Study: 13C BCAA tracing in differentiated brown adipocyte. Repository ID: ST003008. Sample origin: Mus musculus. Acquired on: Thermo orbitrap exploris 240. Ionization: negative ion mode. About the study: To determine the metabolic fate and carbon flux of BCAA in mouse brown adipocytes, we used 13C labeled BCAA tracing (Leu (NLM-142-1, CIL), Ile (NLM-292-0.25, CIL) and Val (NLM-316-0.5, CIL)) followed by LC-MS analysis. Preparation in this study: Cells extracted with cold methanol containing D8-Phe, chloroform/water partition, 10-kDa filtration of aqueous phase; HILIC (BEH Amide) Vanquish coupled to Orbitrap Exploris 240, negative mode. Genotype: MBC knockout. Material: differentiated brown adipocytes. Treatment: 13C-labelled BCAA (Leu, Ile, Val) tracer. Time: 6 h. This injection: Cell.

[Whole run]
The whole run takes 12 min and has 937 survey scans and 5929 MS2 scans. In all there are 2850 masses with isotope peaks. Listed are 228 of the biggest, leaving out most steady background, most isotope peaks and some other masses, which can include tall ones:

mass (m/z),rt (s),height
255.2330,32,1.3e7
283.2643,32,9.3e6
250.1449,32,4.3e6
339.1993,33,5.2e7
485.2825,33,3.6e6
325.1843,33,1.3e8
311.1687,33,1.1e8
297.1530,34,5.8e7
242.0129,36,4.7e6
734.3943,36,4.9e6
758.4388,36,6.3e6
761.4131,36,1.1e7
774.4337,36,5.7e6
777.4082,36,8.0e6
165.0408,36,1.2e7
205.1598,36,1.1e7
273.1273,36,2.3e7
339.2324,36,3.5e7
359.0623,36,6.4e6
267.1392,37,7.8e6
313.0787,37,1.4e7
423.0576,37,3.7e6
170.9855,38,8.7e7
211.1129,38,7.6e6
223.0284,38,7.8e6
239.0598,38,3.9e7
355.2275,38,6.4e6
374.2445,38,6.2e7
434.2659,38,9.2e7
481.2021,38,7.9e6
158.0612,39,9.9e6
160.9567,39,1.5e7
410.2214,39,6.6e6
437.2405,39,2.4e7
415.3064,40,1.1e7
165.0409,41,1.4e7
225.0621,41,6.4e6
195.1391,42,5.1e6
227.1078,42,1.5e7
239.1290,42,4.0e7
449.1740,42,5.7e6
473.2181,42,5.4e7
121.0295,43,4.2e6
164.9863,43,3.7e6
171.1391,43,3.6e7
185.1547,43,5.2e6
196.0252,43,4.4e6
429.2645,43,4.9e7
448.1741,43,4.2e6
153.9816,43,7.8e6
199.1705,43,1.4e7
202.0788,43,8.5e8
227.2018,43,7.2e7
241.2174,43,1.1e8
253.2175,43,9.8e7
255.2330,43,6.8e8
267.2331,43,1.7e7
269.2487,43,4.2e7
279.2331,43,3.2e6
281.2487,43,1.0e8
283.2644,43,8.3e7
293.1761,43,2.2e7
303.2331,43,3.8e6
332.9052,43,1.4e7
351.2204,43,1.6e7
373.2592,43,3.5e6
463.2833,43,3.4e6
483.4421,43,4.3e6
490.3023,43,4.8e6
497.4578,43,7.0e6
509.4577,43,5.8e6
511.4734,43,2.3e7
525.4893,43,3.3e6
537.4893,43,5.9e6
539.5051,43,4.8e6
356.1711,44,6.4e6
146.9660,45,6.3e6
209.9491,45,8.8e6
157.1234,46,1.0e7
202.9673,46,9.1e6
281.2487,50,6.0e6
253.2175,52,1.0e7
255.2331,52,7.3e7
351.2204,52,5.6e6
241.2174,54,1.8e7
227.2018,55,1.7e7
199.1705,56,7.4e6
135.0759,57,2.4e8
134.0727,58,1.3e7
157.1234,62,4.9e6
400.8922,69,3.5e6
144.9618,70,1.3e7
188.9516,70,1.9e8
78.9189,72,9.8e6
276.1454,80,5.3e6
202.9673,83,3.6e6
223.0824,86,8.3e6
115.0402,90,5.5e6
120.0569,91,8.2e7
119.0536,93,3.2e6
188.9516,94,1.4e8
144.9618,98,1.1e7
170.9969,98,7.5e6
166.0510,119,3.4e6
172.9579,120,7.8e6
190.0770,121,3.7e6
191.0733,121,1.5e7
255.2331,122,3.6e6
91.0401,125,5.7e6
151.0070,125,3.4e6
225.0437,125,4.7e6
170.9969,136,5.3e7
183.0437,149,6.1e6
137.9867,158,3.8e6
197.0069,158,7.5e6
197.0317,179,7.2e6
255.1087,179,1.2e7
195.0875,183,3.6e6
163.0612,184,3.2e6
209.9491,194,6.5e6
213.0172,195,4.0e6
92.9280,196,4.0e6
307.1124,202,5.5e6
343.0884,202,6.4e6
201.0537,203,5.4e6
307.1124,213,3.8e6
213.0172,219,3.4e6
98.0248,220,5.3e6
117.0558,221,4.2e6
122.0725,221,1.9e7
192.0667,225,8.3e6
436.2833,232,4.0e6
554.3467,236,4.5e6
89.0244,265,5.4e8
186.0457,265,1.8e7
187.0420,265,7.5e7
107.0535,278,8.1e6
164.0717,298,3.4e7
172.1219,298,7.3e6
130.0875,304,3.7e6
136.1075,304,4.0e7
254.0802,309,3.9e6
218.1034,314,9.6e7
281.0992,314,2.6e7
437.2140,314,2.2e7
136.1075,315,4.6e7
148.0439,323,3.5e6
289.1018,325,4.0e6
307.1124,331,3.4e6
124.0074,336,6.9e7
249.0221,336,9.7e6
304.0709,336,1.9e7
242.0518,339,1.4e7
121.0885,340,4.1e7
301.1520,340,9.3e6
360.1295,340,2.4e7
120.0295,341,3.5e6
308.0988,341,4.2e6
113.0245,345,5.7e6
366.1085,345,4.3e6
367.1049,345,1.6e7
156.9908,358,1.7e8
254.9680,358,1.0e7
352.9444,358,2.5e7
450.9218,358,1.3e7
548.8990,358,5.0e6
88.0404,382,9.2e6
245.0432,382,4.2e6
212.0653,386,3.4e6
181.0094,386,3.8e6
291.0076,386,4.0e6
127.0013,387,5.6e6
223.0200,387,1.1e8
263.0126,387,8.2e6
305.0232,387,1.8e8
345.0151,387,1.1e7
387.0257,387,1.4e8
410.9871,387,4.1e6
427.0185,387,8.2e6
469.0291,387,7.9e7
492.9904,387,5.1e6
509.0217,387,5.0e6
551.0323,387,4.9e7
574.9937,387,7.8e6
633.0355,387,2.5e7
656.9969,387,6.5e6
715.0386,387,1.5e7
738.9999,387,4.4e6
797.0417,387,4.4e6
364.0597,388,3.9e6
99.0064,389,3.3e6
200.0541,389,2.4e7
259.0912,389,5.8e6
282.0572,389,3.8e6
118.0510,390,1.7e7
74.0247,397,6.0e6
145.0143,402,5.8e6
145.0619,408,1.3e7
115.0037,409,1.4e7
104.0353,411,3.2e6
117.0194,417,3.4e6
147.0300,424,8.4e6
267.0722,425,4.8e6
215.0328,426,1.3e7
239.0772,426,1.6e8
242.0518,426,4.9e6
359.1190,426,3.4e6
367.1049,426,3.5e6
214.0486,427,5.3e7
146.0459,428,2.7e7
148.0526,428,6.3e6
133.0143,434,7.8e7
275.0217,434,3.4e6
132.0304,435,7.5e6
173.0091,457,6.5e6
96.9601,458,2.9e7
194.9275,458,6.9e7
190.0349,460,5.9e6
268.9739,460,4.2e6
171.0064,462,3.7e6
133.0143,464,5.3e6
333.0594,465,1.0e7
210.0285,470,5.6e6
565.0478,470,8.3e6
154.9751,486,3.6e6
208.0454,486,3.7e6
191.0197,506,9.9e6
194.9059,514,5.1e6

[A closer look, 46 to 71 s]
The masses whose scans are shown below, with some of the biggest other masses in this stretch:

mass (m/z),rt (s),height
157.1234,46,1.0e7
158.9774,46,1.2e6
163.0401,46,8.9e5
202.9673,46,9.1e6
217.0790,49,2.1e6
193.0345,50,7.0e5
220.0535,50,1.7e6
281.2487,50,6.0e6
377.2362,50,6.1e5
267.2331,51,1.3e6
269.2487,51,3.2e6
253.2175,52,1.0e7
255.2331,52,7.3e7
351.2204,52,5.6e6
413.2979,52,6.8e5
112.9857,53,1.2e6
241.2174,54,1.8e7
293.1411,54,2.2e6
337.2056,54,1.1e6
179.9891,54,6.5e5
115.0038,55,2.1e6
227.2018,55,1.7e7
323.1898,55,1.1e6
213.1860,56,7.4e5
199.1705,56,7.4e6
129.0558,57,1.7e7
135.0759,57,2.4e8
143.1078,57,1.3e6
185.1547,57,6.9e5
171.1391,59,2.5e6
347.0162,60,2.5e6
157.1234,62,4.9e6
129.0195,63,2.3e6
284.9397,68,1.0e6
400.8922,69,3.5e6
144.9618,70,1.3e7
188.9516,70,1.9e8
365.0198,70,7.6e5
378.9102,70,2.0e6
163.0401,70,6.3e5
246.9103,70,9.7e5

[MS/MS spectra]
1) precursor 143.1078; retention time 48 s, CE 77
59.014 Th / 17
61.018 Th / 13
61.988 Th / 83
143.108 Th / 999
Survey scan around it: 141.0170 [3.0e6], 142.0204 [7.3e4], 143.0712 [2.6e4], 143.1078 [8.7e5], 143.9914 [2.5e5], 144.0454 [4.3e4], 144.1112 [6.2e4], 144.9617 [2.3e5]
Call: Ion formula C8H15O2-; adduct and structure open.

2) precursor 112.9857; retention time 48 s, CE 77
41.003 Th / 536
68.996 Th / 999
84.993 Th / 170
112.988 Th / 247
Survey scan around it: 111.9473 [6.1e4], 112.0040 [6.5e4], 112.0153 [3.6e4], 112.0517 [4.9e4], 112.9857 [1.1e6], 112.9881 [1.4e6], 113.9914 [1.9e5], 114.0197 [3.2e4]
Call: Mass differences fit CO2 to 68.996. Small ions: 41.003 C2HO-. No confident formula. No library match.

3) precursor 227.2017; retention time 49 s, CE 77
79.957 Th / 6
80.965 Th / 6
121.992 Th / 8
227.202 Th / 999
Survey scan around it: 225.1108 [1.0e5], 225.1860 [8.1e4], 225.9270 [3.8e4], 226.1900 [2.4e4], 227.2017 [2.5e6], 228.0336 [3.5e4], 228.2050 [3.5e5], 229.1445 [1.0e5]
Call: Ion formula C14H27O2-; adduct and structure open. This scan alone may not settle the call.

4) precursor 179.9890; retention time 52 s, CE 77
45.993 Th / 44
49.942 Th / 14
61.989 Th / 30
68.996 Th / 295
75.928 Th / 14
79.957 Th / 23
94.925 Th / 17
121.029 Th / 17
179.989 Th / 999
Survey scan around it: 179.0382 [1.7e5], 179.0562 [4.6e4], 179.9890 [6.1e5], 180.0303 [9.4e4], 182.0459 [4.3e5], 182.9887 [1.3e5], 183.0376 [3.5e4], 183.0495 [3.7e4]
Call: Tentative composition C3F6NO-. This scan alone may not settle the call.
Fragment ions:
179.989: precursor
68.996: CF3-

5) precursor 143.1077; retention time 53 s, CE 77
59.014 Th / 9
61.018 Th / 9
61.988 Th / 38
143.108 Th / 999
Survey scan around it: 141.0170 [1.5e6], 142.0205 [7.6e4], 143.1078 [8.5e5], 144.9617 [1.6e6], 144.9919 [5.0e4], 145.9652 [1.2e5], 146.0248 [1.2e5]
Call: Ion formula C8H15O2-; adduct and structure open.

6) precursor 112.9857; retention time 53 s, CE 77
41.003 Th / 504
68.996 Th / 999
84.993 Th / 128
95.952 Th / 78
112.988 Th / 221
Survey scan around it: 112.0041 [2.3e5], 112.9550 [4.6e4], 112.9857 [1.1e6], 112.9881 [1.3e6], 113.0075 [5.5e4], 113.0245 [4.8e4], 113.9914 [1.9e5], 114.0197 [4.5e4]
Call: Mass differences fit CO2 to 68.996. Small ions: 41.003 C2HO-. No confident formula. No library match.

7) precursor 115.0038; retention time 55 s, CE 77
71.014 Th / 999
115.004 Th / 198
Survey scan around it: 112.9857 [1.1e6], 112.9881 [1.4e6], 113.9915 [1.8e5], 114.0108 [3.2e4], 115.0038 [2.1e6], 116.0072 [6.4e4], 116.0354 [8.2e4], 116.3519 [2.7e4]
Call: Ion formula C4H3O4-; adduct and structure open.
Fragment ions:
115.004: precursor
71.014: C3H3O2-

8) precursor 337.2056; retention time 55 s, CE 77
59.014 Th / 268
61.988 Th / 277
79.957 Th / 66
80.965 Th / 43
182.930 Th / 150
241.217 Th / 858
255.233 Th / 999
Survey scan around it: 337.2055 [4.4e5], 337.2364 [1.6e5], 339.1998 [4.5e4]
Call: Small ions: 59.014 C2H3O2-. Formula candidates: C16H33O5S-, score 0.16. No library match.

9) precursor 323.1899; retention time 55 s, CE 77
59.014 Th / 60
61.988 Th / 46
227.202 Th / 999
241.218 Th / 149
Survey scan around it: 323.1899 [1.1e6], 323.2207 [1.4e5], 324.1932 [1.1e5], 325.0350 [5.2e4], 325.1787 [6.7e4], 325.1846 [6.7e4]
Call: Level 4: C15H32O5S | [M-H]-.
Fragment ions:
241.218: C15H29O2-
227.202: C14H27O2-
59.014: C2H3O2-

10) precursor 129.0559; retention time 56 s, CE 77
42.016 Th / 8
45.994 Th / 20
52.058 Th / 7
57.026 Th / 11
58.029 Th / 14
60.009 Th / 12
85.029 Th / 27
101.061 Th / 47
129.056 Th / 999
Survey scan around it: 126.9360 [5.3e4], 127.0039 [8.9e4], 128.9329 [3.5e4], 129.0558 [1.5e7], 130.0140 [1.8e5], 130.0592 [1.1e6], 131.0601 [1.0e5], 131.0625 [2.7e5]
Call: Ion formula C6H9O3-; adduct and structure open. Likely class: Keto acids and derivatives.
Fragment ions:
129.056: precursor
101.061: C5H9O2-
85.029: C4H5O2-

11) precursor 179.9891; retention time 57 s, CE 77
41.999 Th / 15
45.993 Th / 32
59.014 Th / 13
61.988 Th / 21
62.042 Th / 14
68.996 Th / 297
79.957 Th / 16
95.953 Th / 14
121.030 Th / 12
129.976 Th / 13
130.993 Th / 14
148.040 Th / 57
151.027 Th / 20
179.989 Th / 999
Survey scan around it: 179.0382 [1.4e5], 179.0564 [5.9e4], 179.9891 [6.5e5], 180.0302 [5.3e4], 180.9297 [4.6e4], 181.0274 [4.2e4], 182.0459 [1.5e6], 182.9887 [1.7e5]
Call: Likely formula C3HF6NO ([M-H]-, ion C3F6NO-). This scan alone may not settle the call.
Structure candidates for C3HF6NO [M-H]-, most likely first:
N-(1,1,1,3,3,3-hexafluoropropan-2-ylidene)hydroxylamine, ON=C(C(F)(F)F)C(F)(F)F 0.21
2,2,2-trifluoro-N-(trifluoromethyl)acetamide, O=C(NC(F)(F)F)C(F)(F)F 0.20
none of these 0.59
Fragment ions:
179.989: precursor
130.993: C3F5-
68.996: CF3-
41.999: CNO-

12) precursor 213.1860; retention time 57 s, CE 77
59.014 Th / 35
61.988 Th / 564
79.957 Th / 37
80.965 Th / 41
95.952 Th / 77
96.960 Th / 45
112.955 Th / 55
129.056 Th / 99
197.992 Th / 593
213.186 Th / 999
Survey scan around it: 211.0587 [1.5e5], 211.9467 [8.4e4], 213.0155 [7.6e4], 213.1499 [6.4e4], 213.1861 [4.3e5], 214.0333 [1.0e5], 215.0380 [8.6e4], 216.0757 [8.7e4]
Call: Small ions: 59.014 C2H3O2-. No confident formula. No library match.

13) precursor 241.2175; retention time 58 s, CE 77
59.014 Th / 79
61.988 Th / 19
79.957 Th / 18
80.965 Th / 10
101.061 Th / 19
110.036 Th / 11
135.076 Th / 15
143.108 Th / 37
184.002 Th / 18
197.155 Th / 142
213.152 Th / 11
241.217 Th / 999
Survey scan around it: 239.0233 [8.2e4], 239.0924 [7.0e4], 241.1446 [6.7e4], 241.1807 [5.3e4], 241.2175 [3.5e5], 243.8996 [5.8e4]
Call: Ion formula C15H29O2-; adduct and structure open.
Fragment ions:
241.217: precursor
197.155: C12H21O2-
143.108: C8H15O2-
101.061: C5H9O2-
59.014: C2H3O2-

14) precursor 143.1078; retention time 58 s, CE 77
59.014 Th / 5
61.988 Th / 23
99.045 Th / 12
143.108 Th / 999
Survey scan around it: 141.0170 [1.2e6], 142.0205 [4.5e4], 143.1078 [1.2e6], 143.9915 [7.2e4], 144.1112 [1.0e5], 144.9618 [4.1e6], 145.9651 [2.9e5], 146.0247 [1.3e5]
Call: Ion formula C8H15O2-; adduct and structure open.

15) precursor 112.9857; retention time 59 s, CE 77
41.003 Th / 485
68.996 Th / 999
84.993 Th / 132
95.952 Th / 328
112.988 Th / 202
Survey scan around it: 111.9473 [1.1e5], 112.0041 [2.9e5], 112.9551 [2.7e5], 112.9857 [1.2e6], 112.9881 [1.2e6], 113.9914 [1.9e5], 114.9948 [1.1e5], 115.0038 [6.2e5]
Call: Mass differences fit CO2 to 68.996. Small ions: 41.003 C2HO-. No confident formula. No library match. The spectrum may be mixed.

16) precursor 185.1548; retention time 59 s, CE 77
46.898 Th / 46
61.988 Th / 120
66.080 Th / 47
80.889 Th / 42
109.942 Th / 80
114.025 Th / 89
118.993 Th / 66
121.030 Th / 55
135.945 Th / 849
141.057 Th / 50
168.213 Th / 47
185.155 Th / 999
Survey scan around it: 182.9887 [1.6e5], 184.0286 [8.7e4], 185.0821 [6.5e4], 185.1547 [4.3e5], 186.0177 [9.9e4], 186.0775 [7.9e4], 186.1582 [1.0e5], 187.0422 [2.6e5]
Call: Tentative composition C11H21O2-.

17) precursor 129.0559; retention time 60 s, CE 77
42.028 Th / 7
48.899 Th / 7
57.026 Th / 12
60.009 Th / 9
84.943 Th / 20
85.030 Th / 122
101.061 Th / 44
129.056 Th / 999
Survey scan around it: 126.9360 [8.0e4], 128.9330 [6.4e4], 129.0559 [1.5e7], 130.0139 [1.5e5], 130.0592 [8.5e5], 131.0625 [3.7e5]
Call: Ion formula C6H9O3-; adduct and structure open.
Fragment ions:
129.056: precursor
101.061: C5H9O2-
85.030: C4H5O2-

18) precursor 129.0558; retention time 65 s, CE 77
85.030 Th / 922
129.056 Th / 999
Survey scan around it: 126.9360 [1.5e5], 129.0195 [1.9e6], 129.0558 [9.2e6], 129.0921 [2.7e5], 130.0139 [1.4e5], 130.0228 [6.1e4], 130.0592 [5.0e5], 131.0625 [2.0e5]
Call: Ion formula C6H9O3-; adduct and structure open.
Fragment ions:
129.056: precursor
85.030: C4H5O2-

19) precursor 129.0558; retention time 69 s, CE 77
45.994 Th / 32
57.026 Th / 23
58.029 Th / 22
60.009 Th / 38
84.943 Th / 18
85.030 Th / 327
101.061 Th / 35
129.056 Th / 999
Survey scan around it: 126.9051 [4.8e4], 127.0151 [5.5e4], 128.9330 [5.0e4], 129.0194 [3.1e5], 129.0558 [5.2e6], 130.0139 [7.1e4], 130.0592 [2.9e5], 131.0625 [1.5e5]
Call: Ion formula C6H9O3-; adduct and structure open.
Fragment ions:
129.056: precursor
101.061: C5H9O2-
85.030: C4H5O2-

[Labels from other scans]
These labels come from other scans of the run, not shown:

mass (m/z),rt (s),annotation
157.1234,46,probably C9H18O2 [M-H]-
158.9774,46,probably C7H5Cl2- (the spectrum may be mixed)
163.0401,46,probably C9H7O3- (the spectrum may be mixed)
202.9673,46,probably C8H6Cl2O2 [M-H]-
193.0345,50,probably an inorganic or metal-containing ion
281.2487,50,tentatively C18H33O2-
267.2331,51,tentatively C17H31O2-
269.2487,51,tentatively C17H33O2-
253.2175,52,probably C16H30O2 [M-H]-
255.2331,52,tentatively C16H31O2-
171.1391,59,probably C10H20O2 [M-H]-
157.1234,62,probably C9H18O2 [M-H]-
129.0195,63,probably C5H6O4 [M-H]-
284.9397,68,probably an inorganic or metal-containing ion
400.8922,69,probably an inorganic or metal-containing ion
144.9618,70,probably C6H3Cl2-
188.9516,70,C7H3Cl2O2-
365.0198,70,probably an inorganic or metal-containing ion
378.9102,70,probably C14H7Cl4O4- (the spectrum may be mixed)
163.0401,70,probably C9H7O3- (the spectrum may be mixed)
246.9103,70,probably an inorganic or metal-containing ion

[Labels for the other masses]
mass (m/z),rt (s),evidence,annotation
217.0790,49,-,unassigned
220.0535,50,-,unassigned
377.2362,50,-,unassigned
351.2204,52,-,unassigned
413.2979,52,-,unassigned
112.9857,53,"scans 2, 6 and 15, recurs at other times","unassigned (perhaps background, or a peak's tail)"
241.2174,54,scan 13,C15H29O2-
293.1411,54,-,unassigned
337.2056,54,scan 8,unassigned
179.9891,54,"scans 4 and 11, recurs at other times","probably C3HF6NO [M-H]- (perhaps background, or a peak's tail)"
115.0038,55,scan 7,C4H3O4-
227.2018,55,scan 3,probably C14H27O2-
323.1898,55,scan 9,probably C15H32O5S [M-H]-
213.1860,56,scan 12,unassigned
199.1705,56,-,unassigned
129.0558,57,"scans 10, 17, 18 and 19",C6H9O3-
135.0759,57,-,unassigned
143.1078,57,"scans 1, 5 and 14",probably C8H15O2-
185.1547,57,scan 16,tentatively C11H21O2-
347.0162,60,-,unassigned